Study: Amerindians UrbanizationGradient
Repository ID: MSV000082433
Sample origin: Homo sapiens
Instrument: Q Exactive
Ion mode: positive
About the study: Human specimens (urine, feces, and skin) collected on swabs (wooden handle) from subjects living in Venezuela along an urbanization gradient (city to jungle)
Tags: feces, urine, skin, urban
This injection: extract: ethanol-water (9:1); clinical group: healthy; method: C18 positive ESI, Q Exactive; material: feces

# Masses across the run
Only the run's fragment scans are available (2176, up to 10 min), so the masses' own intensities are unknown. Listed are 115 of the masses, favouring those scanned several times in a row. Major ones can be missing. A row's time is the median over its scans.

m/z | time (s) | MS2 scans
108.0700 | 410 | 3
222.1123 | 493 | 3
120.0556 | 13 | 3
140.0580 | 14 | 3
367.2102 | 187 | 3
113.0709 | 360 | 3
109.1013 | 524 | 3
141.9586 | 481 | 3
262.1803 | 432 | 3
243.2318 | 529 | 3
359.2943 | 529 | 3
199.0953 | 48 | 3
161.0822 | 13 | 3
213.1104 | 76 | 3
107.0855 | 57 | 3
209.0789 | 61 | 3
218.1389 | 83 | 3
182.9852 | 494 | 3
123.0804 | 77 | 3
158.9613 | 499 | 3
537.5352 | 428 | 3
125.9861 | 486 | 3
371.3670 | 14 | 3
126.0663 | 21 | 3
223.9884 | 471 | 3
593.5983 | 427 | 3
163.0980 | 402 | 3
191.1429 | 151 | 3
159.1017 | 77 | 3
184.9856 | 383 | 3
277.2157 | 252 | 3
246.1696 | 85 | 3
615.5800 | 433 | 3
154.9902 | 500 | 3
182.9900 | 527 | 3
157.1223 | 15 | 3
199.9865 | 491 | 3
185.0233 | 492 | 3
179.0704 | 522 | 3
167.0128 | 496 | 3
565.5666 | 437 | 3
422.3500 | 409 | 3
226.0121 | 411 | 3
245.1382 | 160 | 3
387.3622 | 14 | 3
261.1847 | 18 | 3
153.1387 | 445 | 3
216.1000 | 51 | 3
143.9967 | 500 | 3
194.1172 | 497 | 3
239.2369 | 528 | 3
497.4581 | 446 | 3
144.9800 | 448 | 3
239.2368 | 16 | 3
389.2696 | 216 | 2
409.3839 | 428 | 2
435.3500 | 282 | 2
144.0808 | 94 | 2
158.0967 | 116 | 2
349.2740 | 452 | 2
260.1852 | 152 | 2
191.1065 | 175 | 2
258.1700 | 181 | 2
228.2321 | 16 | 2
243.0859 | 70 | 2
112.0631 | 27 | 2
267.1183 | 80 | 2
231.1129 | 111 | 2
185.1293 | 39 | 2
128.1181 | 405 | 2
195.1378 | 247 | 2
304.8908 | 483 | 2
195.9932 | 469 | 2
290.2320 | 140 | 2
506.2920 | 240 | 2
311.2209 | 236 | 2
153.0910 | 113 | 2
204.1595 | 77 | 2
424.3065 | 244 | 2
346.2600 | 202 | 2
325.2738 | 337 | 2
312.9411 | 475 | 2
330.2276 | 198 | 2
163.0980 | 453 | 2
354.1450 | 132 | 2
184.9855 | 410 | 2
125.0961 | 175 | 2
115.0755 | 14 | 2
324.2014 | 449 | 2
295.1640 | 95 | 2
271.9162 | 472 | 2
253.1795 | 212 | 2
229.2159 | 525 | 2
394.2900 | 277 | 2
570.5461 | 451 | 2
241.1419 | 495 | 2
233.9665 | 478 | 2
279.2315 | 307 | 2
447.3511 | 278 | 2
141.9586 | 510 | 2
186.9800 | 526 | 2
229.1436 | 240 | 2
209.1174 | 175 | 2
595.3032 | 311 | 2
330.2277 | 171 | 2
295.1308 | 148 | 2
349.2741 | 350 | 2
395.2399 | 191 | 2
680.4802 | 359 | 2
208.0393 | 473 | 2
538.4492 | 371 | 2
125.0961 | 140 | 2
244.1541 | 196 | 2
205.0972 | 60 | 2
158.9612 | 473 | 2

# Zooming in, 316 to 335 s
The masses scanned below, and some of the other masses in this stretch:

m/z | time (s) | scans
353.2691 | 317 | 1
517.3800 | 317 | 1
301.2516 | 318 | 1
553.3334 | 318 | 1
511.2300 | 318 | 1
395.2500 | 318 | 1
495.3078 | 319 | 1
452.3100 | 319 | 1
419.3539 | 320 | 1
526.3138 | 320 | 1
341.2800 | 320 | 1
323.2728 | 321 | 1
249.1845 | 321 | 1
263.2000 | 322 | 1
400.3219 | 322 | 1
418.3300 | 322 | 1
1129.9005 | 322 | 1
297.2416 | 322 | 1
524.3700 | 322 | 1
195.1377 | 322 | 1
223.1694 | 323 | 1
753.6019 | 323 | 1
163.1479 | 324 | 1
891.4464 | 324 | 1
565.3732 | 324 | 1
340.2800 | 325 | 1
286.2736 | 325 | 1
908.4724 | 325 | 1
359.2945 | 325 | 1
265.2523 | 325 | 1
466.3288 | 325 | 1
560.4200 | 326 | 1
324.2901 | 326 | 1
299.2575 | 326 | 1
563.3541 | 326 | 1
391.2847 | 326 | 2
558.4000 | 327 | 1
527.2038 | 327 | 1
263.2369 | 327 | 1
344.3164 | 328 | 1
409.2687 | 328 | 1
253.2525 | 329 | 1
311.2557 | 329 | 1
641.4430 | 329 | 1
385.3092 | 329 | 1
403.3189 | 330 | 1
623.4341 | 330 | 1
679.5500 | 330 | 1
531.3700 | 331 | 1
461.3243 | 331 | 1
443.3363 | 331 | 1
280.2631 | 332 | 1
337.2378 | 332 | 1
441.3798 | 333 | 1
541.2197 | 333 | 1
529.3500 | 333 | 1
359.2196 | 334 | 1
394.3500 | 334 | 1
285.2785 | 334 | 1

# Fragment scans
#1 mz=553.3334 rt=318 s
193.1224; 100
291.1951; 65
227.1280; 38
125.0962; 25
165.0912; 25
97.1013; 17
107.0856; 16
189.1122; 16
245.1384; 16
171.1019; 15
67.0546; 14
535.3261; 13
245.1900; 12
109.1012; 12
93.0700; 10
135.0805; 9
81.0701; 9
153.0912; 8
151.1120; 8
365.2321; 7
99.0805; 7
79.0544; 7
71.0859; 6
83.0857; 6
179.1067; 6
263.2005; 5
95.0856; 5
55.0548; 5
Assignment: Tentative composition C28H50NaO9+.
Peak formulas, by exact mass:
m/z 55.0548 C4H7+
m/z 67.0546 C5H7+
m/z 71.0859 C5H11+
m/z 79.0544 C6H7+
m/z 81.0701 C6H9+
m/z 83.0857 C6H11+
m/z 93.0700 C7H9+
m/z 95.0856 C7H11+
m/z 97.1013 C7H13+
m/z 99.0805 C6H11O+
m/z 107.0856 C8H11+
m/z 109.1012 C8H13+
m/z 135.0805 C9H11O+
m/z 151.1120 C10H15O+
m/z 153.0912 C9H13O2+
m/z 165.0912 C10H13O2+
m/z 171.1019 C9H15O3+
m/z 179.1067 C11H15O2+
m/z 189.1122 C9H17O4+
m/z 193.1224 C12H17O2+
m/z 227.1280 C12H19O4+
m/z 245.1384 C12H21O5+
m/z 245.1900 C17H25O+
m/z 263.2005 C17H27O2+
m/z 535.3261 C28H48NaO8+ (loss of H2O)

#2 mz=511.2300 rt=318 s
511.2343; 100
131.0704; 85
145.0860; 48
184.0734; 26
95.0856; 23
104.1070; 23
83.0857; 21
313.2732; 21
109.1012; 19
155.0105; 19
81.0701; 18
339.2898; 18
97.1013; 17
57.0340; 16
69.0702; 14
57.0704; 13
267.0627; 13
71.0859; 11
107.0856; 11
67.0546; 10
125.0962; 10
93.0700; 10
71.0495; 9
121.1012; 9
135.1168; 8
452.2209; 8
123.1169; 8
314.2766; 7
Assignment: By mass alone: 123.1169 C9H15+, 109.1012 C8H13+, 107.0856 C8H11+, 104.1070 C5H14NO+, 97.1013 C7H13+, 95.0856 C7H11+, 93.0700 C7H9+, 83.0857 C6H11+, 81.0701 C6H9+, 71.0859 C5H11+, 69.0702 C5H9+, 67.0546 C5H7+, 57.0704 C4H9+, 57.0340 C3H5O+. Often a marker: 104.1070 (choline); isomers are possible.

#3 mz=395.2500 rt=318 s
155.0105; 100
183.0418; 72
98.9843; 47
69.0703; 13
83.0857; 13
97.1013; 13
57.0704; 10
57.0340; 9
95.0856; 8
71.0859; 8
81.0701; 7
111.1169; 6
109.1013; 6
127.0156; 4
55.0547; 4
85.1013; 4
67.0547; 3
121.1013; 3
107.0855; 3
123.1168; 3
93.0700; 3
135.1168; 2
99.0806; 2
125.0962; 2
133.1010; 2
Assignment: By mass alone: 111.1169 C8H15+, 109.1013 C8H13+, 97.1013 C7H13+, 95.0856 C7H11+, 83.0857 C6H11+, 81.0701 C6H9+, 71.0859 C5H11+, 69.0703 C5H9+, 57.0704 C4H9+, 57.0340 C3H5O+.

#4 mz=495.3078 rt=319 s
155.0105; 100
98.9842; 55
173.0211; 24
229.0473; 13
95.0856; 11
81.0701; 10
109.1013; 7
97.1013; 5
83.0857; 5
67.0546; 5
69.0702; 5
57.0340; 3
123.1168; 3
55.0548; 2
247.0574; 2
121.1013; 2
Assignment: Likely formula C24H47O8P ([M+H]+, ion C24H48O8P+). Class: Glycerophospholipids.
Peak formulas, by exact mass:
m/z 67.0546 C5H7+
m/z 69.0702 C5H9+
m/z 81.0701 C6H9+
m/z 83.0857 C6H11+
m/z 95.0856 C7H11+
m/z 97.1013 C7H13+
m/z 98.9842 H4O4P+
m/z 109.1013 C8H13+
m/z 155.0105 C3H8O5P+
m/z 173.0211 C3H10O6P+
m/z 229.0473 C6H14O7P+

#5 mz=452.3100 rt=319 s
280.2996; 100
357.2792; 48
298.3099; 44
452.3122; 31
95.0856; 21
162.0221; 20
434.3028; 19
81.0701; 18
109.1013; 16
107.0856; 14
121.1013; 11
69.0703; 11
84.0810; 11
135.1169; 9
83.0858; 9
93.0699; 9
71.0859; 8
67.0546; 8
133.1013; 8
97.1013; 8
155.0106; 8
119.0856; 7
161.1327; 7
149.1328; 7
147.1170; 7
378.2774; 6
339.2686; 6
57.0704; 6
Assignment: Likely formula C22H46NO6P ([M+H]+, ion C22H47NO6P+). A better scan would help confirm this.
Peak formulas, by exact mass:
m/z 57.0704 C4H9+
m/z 67.0546 C5H7+
m/z 69.0703 C5H9+
m/z 71.0859 C5H11+
m/z 81.0701 C6H9+
m/z 83.0858 C6H11+
m/z 84.0810 C5H10N+
m/z 93.0699 C7H9+
m/z 95.0856 C7H11+
m/z 97.1013 C7H13+
m/z 107.0856 C8H11+
m/z 109.1013 C8H13+
m/z 119.0856 C9H11+
m/z 147.1170 C11H15+
m/z 149.1328 C11H17+
m/z 155.0106 C3H8O5P+
m/z 161.1327 C12H17+
m/z 280.2996 C19H38N+
m/z 298.3099 C19H40NO+
m/z 378.2774 C19H41NO4P+ (loss of C3H6O2)
m/z 434.3028 C22H45NO5P+ (loss of H2O)
m/z 452.3122 precursor

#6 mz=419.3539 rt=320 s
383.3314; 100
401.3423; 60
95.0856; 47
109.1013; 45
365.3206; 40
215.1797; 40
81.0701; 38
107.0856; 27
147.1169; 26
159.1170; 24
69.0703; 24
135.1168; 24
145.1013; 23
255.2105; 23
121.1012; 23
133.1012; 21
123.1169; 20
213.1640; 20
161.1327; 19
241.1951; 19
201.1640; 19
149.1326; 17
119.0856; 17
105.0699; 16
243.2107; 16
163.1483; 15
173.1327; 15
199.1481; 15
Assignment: Ion formula C27H47O3+; adduct and structure open. Class: Steroids and steroid derivatives.
Peak formulas, by exact mass:
m/z 69.0703 C5H9+
m/z 81.0701 C6H9+
m/z 95.0856 C7H11+
m/z 105.0699 C8H9+
m/z 107.0856 C8H11+
m/z 109.1013 C8H13+
m/z 119.0856 C9H11+
m/z 123.1169 C9H15+
m/z 145.1013 C11H13+
m/z 147.1169 C11H15+
m/z 149.1326 C11H17+
m/z 159.1170 C12H15+
m/z 161.1327 C12H17+
m/z 163.1483 C12H19+
m/z 173.1327 C13H17+
m/z 199.1481 C15H19+
m/z 201.1640 C15H21+
m/z 213.1640 C16H21+
m/z 215.1797 C16H23+
m/z 243.2107 C18H27+
m/z 365.3206 C27H41+ (loss of 3 H2O)
m/z 383.3314 C27H43O+ (loss of 2 H2O)
m/z 401.3423 C27H45O2+ (loss of H2O)

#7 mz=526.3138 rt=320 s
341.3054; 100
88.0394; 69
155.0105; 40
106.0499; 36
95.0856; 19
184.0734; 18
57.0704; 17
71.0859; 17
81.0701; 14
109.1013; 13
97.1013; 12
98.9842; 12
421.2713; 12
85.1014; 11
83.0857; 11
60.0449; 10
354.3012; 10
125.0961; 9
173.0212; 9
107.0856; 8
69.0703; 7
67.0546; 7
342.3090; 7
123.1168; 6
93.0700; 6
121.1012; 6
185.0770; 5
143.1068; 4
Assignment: Tentatively the lipid LPS 18:0 (C24H48NO9P, [M+H]+).
Peak formulas, by exact mass:
m/z 57.0704 C4H9+
m/z 60.0449 C2H6NO+
m/z 67.0546 C5H7+
m/z 69.0703 C5H9+
m/z 71.0859 C5H11+
m/z 81.0701 C6H9+
m/z 83.0857 C6H11+
m/z 85.1014 C6H13+
m/z 88.0394 C3H6NO2+
m/z 93.0700 C7H9+
m/z 95.0856 C7H11+
m/z 97.1013 C7H13+
m/z 98.9842 H4O4P+
m/z 106.0499 C3H8NO3+
m/z 107.0856 C8H11+
m/z 109.1013 C8H13+
m/z 123.1168 C9H15+
m/z 143.1068 C8H15O2+
m/z 155.0105 C3H8O5P+
m/z 173.0212 C3H10O6P+
m/z 184.0734 C5H15NO4P+
m/z 341.3054 C21H41O3+
m/z 354.3012 C21H40NO3+
m/z 421.2713 C21H42O6P+

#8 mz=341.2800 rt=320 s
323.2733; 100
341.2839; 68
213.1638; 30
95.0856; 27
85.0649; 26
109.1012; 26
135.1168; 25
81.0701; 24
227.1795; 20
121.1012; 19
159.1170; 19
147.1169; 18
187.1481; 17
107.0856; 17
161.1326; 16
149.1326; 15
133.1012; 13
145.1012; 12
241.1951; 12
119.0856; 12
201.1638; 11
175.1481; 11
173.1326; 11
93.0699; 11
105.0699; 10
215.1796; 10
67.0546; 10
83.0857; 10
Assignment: By mass alone: 161.1326 C12H17+, 149.1326 C11H17+, 147.1169 C11H15+, 119.0856 C9H11+, 109.1012 C8H13+, 107.0856 C8H11+, 105.0699 C8H9+, 95.0856 C7H11+, 93.0699 C7H9+, 83.0857 C6H11+, 81.0701 C6H9+, 67.0546 C5H7+.

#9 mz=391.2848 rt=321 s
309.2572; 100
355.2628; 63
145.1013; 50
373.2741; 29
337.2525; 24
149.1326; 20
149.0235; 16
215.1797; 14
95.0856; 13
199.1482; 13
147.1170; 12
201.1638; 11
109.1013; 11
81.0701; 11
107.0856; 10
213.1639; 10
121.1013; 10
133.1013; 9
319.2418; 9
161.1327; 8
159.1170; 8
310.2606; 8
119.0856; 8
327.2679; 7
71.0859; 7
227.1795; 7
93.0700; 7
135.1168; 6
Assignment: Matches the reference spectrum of 12-Ketolithocholic acid. Formula C24H38O4, ion [M+H]+, structure C1(C(C)CCC(=O)O)CCC2C3CCC4CC(O)CCC4(C)C3CC(=O)C12C. Isomers are not excluded.
Peak formulas, by exact mass:
m/z 81.0701 C6H9+
m/z 93.0700 C7H9+
m/z 95.0856 C7H11+
m/z 107.0856 C8H11+
m/z 109.1013 C8H13+
m/z 119.0856 C9H11+
m/z 145.1013 C11H13+
m/z 147.1170 C11H15+
m/z 149.1326 C11H17+
m/z 159.1170 C12H15+
m/z 161.1327 C12H17+
m/z 199.1482 C15H19+
m/z 201.1638 C15H21+
m/z 213.1639 C16H21+
m/z 215.1797 C16H23+
m/z 227.1795 C17H23+
m/z 309.2572 C23H33+
m/z 319.2418 C24H31+
m/z 327.2679 C23H35O+ (loss of CH2O2 + H2O)
m/z 337.2525 C24H33O+ (loss of 3 H2O)
m/z 355.2628 C24H35O2+ (loss of 2 H2O)
m/z 373.2741 C24H37O3+ (loss of H2O)

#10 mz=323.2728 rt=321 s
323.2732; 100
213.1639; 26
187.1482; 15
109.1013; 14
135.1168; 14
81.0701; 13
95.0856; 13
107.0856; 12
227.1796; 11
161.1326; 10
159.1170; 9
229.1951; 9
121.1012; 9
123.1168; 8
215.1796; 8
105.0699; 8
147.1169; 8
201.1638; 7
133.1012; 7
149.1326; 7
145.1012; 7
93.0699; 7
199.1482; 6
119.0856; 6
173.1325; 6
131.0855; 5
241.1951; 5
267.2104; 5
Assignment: Ion formula C24H35+; adduct and structure open.
Peak formulas, by exact mass:
m/z 81.0701 C6H9+
m/z 93.0699 C7H9+
m/z 95.0856 C7H11+
m/z 105.0699 C8H9+
m/z 107.0856 C8H11+
m/z 109.1013 C8H13+
m/z 119.0856 C9H11+
m/z 123.1168 C9H15+
m/z 131.0855 C10H11+
m/z 145.1012 C11H13+
m/z 147.1169 C11H15+
m/z 149.1326 C11H17+
m/z 159.1170 C12H15+
m/z 161.1326 C12H17+
m/z 173.1325 C13H17+
m/z 187.1482 C14H19+
m/z 199.1482 C15H19+
m/z 201.1638 C15H21+
m/z 213.1639 C16H21+
m/z 215.1796 C16H23+
m/z 227.1796 C17H23+ (loss of C7H12)
m/z 229.1951 C17H25+ (loss of C7H10)
m/z 241.1951 C18H25+ (loss of C6H10)
m/z 267.2104 C20H27+ (loss of C4H8)
m/z 323.2732 precursor

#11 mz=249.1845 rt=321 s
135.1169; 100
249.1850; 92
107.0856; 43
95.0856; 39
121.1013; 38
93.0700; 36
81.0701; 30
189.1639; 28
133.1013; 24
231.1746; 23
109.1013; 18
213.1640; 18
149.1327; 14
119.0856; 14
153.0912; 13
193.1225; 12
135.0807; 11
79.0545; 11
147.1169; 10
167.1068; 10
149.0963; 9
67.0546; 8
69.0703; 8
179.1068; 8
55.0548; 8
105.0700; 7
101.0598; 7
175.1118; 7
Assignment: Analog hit: FA 18:3;O | [M+H-H2O]+ | delta -28.0313 | -C2H4. Ion formula C16H25O2+. The formula is firmer than the structure.
Peak formulas, by exact mass:
m/z 55.0548 C4H7+
m/z 67.0546 C5H7+
m/z 69.0703 C5H9+
m/z 79.0545 C6H7+
m/z 81.0701 C6H9+
m/z 93.0700 C7H9+
m/z 95.0856 C7H11+
m/z 105.0700 C8H9+
m/z 107.0856 C8H11+
m/z 109.1013 C8H13+
m/z 119.0856 C9H11+
m/z 135.0807 C9H11O+
m/z 147.1169 C11H15+
m/z 149.0963 C10H13O+
m/z 149.1327 C11H17+
m/z 153.0912 C9H13O2+ (loss of C7H12)
m/z 167.1068 C10H15O2+ (loss of C6H10)
m/z 175.1118 C12H15O+ (loss of C4H10O)
m/z 179.1068 C11H15O2+ (loss of C5H10)
m/z 189.1639 C14H21+ (loss of C2H4O2)
m/z 193.1225 C12H17O2+ (loss of C4H8)
m/z 213.1640 C16H21+ (loss of 2 H2O)
m/z 231.1746 C16H23O+ (loss of H2O)
m/z 249.1850 precursor

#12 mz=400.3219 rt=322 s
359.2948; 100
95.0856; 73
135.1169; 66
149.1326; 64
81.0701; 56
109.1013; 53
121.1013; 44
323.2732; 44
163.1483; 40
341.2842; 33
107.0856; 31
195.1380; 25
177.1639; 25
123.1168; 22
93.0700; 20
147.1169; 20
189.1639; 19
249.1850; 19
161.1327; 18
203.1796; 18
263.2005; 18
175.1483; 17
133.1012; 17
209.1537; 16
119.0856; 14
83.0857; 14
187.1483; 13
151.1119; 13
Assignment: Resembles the [M+H]+ spectrum of a known compound (CC(CCC(=O)O)C1CCC2C3CCC4CC(NCC(=O)O)CCC4(C)C3CCC12C, m/z 434.3265); the precursor differs by -H2O2. That gives C26H41NO2 ([M+H]+). Probably H2O2 fewer; the site is not known. The link is tentative.
Peak formulas, by exact mass:
m/z 81.0701 C6H9+
m/z 83.0857 C6H11+
m/z 93.0700 C7H9+
m/z 95.0856 C7H11+
m/z 107.0856 C8H11+
m/z 109.1013 C8H13+
m/z 119.0856 C9H11+
m/z 123.1168 C9H15+
m/z 147.1169 C11H15+
m/z 149.1326 C11H17+
m/z 151.1119 C10H15O+
m/z 161.1327 C12H17+
m/z 163.1483 C12H19+
m/z 175.1483 C13H19+
m/z 177.1639 C13H21+
m/z 187.1483 C14H19+
m/z 189.1639 C14H21+
m/z 195.1380 C12H19O2+
m/z 203.1796 C15H23+
m/z 209.1537 C13H21O2+
m/z 249.1850 C16H25O2+
m/z 263.2005 C17H27O2+
m/z 323.2732 C24H35+ (loss of C2H7NO2)
m/z 341.2842 C24H37O+ (loss of C2H5NO)
m/z 359.2948 C24H39O2+ (loss of C2H3N)

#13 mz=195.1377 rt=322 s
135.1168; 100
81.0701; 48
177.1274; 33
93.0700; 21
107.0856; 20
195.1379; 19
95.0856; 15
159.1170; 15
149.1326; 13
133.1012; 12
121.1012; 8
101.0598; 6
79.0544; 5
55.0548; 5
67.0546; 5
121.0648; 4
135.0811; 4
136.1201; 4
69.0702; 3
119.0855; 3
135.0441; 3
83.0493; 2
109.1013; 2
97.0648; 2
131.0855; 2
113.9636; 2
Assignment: Ion formula C12H19O2+; adduct and structure open. Class: Lactones.
Peak formulas, by exact mass:
m/z 55.0548 C4H7+
m/z 67.0546 C5H7+
m/z 79.0544 C6H7+
m/z 81.0701 C6H9+
m/z 93.0700 C7H9+
m/z 95.0856 C7H11+
m/z 101.0598 C5H9O2+ (loss of C7H10)
m/z 107.0856 C8H11+ (loss of C4H8O2)
m/z 121.0648 C8H9O+ (loss of C4H10O)
m/z 135.0811 C9H11O+ (loss of C3H8O)
m/z 149.1326 C11H17+ (loss of CH2O2)
m/z 159.1170 C12H15+ (loss of 2 H2O)
m/z 177.1274 C12H17O+ (loss of H2O)
m/z 195.1379 precursor

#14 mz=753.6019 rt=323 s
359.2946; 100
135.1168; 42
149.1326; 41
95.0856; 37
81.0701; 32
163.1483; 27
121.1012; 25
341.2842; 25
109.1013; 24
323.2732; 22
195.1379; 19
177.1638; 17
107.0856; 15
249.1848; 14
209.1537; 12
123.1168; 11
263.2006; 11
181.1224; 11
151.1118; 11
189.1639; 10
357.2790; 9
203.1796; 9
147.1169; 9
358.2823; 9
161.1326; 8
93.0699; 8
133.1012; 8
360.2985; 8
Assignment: Ion formula C48H81O6+; adduct and structure open. Class: Steroids and steroid derivatives.
Peak formulas, by exact mass:
m/z 81.0701 C6H9+
m/z 93.0699 C7H9+
m/z 95.0856 C7H11+
m/z 107.0856 C8H11+
m/z 109.1013 C8H13+
m/z 123.1168 C9H15+
m/z 147.1169 C11H15+
m/z 149.1326 C11H17+
m/z 151.1118 C10H15O+
m/z 161.1326 C12H17+
m/z 163.1483 C12H19+
m/z 177.1638 C13H21+
m/z 181.1224 C11H17O2+
m/z 189.1639 C14H21+
m/z 195.1379 C12H19O2+
m/z 203.1796 C15H23+
m/z 209.1537 C13H21O2+
m/z 249.1848 C16H25O2+
m/z 263.2006 C17H27O2+
m/z 323.2732 C24H35+
m/z 341.2842 C24H37O+
m/z 357.2790 C24H37O2+
m/z 359.2946 C24H39O2+

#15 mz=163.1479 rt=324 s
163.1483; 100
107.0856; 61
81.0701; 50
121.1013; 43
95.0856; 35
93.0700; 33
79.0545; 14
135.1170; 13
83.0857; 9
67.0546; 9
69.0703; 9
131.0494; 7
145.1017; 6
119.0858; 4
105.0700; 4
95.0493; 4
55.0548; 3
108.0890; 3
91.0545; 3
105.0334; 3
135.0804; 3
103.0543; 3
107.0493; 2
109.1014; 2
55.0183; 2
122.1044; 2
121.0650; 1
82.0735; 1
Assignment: Ion formula C12H19+; adduct and structure open.
Peak formulas, by exact mass:
m/z 55.0548 C4H7+
m/z 67.0546 C5H7+ (loss of C7H12)
m/z 69.0703 C5H9+ (loss of C7H10)
m/z 79.0545 C6H7+ (loss of C6H12)
m/z 81.0701 C6H9+ (loss of C6H10)
m/z 83.0857 C6H11+ (loss of C6H8)
m/z 91.0545 C7H7+ (loss of C5H12)
m/z 93.0700 C7H9+ (loss of C5H10)
m/z 95.0856 C7H11+ (loss of C5H8)
m/z 105.0700 C8H9+ (loss of C4H10)
m/z 107.0856 C8H11+ (loss of C4H8)
m/z 119.0858 C9H11+ (loss of C3H8)
m/z 163.1483 precursor

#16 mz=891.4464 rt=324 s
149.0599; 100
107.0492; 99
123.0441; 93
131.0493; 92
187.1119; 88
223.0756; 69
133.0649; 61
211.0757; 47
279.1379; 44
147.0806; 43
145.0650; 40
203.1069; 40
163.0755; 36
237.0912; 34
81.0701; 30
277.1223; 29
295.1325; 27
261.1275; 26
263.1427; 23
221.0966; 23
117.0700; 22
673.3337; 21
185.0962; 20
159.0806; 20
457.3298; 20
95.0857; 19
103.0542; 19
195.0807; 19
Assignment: By mass alone: 117.0700 C9H9+, 103.0542 C8H7+, 95.0857 C7H11+, 81.0701 C6H9+.

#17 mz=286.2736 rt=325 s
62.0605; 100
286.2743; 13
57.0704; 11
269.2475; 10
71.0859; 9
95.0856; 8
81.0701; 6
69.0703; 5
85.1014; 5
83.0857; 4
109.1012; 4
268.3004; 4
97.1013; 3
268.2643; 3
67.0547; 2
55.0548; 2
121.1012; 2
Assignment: N-acylethanolamine; NAE 15:0; C17H35NO2; [M+H]+.
Peak formulas, by exact mass:
m/z 57.0704 C4H9+
m/z 62.0605 C2H8NO+
m/z 69.0703 C5H9+
m/z 71.0859 C5H11+
m/z 81.0701 C6H9+
m/z 83.0857 C6H11+
m/z 85.1014 C6H13+
m/z 95.0856 C7H11+
m/z 109.1012 C8H13+
m/z 269.2475 C17H33O2+ (loss of NH3)
m/z 286.2743 precursor

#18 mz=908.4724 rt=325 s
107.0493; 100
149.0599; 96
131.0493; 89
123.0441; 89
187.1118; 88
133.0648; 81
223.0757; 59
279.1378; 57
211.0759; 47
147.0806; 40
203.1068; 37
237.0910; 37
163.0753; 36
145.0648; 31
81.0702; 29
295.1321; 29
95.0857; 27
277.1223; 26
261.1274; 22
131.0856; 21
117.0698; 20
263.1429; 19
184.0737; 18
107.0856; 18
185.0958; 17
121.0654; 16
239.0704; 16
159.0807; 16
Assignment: By mass alone: 131.0856 C10H11+, 121.0654 C8H9O+, 117.0698 C9H9+, 107.0856 C8H11+, 95.0857 C7H11+, 81.0702 C6H9+.

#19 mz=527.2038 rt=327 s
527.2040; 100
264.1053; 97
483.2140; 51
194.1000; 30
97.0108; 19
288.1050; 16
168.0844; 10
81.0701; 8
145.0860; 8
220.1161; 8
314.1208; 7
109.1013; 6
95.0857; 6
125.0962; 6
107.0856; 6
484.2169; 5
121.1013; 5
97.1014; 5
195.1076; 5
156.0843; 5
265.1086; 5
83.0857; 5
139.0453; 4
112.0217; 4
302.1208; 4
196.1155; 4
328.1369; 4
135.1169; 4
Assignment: The ion at 264.1053 would be the monomer if this is a proton-bound dimer. Precursor loses CO2 to 483.2140. By mass alone: 109.1013 C8H13+, 107.0856 C8H11+, 97.1014 C7H13+, 95.0857 C7H11+, 81.0701 C6H9+.

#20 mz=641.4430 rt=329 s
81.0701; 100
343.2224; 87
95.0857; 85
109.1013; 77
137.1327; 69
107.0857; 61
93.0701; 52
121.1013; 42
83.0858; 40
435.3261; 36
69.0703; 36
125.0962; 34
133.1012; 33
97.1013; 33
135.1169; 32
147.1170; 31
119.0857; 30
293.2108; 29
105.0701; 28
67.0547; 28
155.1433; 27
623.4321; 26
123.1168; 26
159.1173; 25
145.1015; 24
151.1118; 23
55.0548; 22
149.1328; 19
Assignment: Tentative composition C39H61O7+. This ion alone may not settle the call.
Peak formulas, by exact mass:
m/z 55.0548 C4H7+
m/z 67.0547 C5H7+
m/z 69.0703 C5H9+
m/z 81.0701 C6H9+
m/z 83.0858 C6H11+
m/z 93.0701 C7H9+
m/z 95.0857 C7H11+
m/z 97.1013 C7H13+
m/z 105.0701 C8H9+
m/z 107.0857 C8H11+
m/z 109.1013 C8H13+
m/z 119.0857 C9H11+
m/z 123.1168 C9H15+
m/z 137.1327 C10H17+
m/z 145.1015 C11H13+
m/z 147.1170 C11H15+
m/z 149.1328 C11H17+
m/z 151.1118 C10H15O+
m/z 155.1433 C10H19O+
m/z 159.1173 C12H15+
m/z 293.2108 C18H29O3+
m/z 435.3261 C30H43O2+
m/z 623.4321 C39H59O6+ (loss of H2O)

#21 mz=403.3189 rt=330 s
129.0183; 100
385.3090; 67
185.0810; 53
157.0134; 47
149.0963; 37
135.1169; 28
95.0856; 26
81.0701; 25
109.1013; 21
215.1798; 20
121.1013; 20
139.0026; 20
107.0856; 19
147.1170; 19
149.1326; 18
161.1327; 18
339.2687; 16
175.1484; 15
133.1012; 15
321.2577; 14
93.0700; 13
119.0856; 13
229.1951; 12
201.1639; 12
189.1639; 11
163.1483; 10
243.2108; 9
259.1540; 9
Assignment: Tentative composition C26H43O3+. Class: Steroids and steroid derivatives.
Peak formulas, by exact mass:
m/z 81.0701 C6H9+
m/z 93.0700 C7H9+
m/z 95.0856 C7H11+
m/z 107.0856 C8H11+
m/z 109.1013 C8H13+
m/z 119.0856 C9H11+
m/z 147.1170 C11H15+
m/z 149.0963 C10H13O+
m/z 149.1326 C11H17+
m/z 161.1327 C12H17+
m/z 163.1483 C12H19+
m/z 175.1484 C13H19+
m/z 189.1639 C14H21+
m/z 201.1639 C15H21+
m/z 215.1798 C16H23+
m/z 229.1951 C17H25+
m/z 243.2108 C18H27+
m/z 321.2577 C24H33+
m/z 339.2687 C24H35O+
m/z 385.3090 C26H41O2+ (loss of H2O)

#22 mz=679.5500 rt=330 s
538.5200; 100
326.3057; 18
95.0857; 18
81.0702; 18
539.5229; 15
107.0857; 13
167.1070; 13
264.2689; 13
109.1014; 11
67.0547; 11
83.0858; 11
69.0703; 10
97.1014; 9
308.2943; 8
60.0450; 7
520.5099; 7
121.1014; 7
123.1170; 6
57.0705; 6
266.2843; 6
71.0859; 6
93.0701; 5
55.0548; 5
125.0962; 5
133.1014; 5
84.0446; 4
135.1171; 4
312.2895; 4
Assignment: By mass alone: 123.1170 C9H15+, 109.1014 C8H13+, 107.0857 C8H11+, 97.1014 C7H13+, 95.0857 C7H11+, 93.0701 C7H9+, 83.0858 C6H11+, 81.0702 C6H9+, 71.0859 C5H11+, 69.0703 C5H9+, 67.0547 C5H7+, 60.0450 C2H6NO+, 57.0705 C4H9+.

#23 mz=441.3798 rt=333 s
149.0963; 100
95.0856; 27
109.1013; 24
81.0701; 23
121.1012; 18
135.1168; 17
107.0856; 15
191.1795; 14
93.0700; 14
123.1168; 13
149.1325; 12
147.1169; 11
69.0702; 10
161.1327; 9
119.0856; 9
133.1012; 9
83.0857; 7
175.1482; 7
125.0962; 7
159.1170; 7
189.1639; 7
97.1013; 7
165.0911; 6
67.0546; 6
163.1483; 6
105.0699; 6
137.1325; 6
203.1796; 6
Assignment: Likely CCCCCCCCCCCCCCCCCC(=O)NC(CCCN=C(N)N)C(=O)O or a close isomer (C24H48N4O3, [M+H]+). Class: Carboxylic acids and derivatives. A better scan would help confirm this.
Structure candidates for C24H48N4O3 [M+H]+, most likely first:
CCCCCCCCCCCCCCCCCC(=O)NC(CCCN=C(N)N)C(=O)O 0.33
not listed 0.67
Peak formulas, by exact mass:
m/z 67.0546 C5H7+
m/z 69.0702 C5H9+
m/z 81.0701 C6H9+
m/z 83.0857 C6H11+
m/z 93.0700 C7H9+
m/z 95.0856 C7H11+
m/z 97.1013 C7H13+
m/z 105.0699 C8H9+
m/z 107.0856 C8H11+
m/z 109.1013 C8H13+
m/z 119.0856 C9H11+
m/z 123.1168 C9H15+
m/z 137.1325 C10H17+
m/z 147.1169 C11H15+
m/z 149.0963 C10H13O+
m/z 149.1325 C11H17+
m/z 159.1170 C12H15+
m/z 161.1327 C12H17+
m/z 163.1483 C12H19+
m/z 165.0911 C10H13O2+
m/z 175.1482 C13H19+
m/z 189.1639 C14H21+
m/z 191.1795 C14H23+
m/z 203.1796 C15H23+

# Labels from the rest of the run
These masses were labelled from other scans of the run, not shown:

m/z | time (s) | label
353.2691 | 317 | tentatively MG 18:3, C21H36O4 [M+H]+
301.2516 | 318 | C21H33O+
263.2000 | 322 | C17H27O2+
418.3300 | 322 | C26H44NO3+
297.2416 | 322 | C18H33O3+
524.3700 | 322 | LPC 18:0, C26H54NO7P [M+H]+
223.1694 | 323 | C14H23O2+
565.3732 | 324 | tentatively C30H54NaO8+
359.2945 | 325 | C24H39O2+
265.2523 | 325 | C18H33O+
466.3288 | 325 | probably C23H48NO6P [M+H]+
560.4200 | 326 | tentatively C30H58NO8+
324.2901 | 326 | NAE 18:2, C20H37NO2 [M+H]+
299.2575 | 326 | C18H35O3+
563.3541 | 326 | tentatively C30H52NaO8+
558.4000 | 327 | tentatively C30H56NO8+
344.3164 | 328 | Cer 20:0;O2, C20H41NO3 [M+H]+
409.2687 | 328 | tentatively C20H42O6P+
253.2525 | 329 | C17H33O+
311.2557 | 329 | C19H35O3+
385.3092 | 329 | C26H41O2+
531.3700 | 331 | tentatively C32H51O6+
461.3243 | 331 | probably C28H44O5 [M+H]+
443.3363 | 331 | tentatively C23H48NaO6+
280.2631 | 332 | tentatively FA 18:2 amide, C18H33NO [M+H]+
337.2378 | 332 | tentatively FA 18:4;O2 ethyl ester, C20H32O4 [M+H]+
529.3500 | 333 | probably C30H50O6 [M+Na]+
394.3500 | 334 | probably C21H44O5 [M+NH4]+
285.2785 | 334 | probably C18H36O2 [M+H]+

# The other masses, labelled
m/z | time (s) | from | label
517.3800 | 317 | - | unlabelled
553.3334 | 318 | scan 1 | tentatively C28H50NaO9+
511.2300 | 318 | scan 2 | unlabelled
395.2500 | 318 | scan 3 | unlabelled
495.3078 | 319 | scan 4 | probably C24H47O8P [M+H]+
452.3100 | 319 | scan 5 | probably C22H46NO6P [M+H]+
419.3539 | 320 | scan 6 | C27H47O3+
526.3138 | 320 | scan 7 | tentatively LPS 18:0, C24H48NO9P [M+H]+
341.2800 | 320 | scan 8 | unlabelled
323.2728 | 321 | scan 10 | C24H35+
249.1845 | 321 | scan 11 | C16H25O2+
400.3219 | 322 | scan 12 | probably C26H41NO2 [M+H]+
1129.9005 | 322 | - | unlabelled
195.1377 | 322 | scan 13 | C12H19O2+
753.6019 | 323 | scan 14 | C48H81O6+
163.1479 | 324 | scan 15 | C12H19+
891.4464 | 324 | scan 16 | unlabelled
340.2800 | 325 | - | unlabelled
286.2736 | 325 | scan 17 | NAE 15:0, C17H35NO2 [M+H]+
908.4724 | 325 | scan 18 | unlabelled
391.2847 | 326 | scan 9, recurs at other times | putatively 12-Ketolithocholic acid, C24H38O4 [M+H]+ (perhaps background, or a peak's tail)
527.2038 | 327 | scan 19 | unlabelled
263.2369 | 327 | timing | probably [M+H-NH3]+ of the molecule that gives 280.2631 (tentatively FA 18:2 amide)
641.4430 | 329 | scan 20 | tentatively C39H61O7+
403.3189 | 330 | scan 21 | tentatively C26H43O3+
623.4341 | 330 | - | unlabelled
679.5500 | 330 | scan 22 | unlabelled
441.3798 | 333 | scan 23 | likely CCCCCCCCCCCCCCCCCC(=O)NC(CCCN=C(N)N)C(=O)O or an isomer, C24H48N4O3 [M+H]+
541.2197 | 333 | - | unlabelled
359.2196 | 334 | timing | probably [M+Na]+ of the molecule that gives 337.2378 (tentatively FA 18:4;O2 ethyl ester)

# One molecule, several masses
- At 332 s, 2 masses probably come from one molecule, tentatively FA 18:2 amide (C18H33NO): 280.2631 [M+H]+ and 263.2369 [M+H-NH3]+.
- At 332 s, 2 masses probably come from one molecule, tentatively FA 18:4;O2 ethyl ester (C20H32O4): 337.2378 [M+H]+ and 359.2196 [M+Na]+.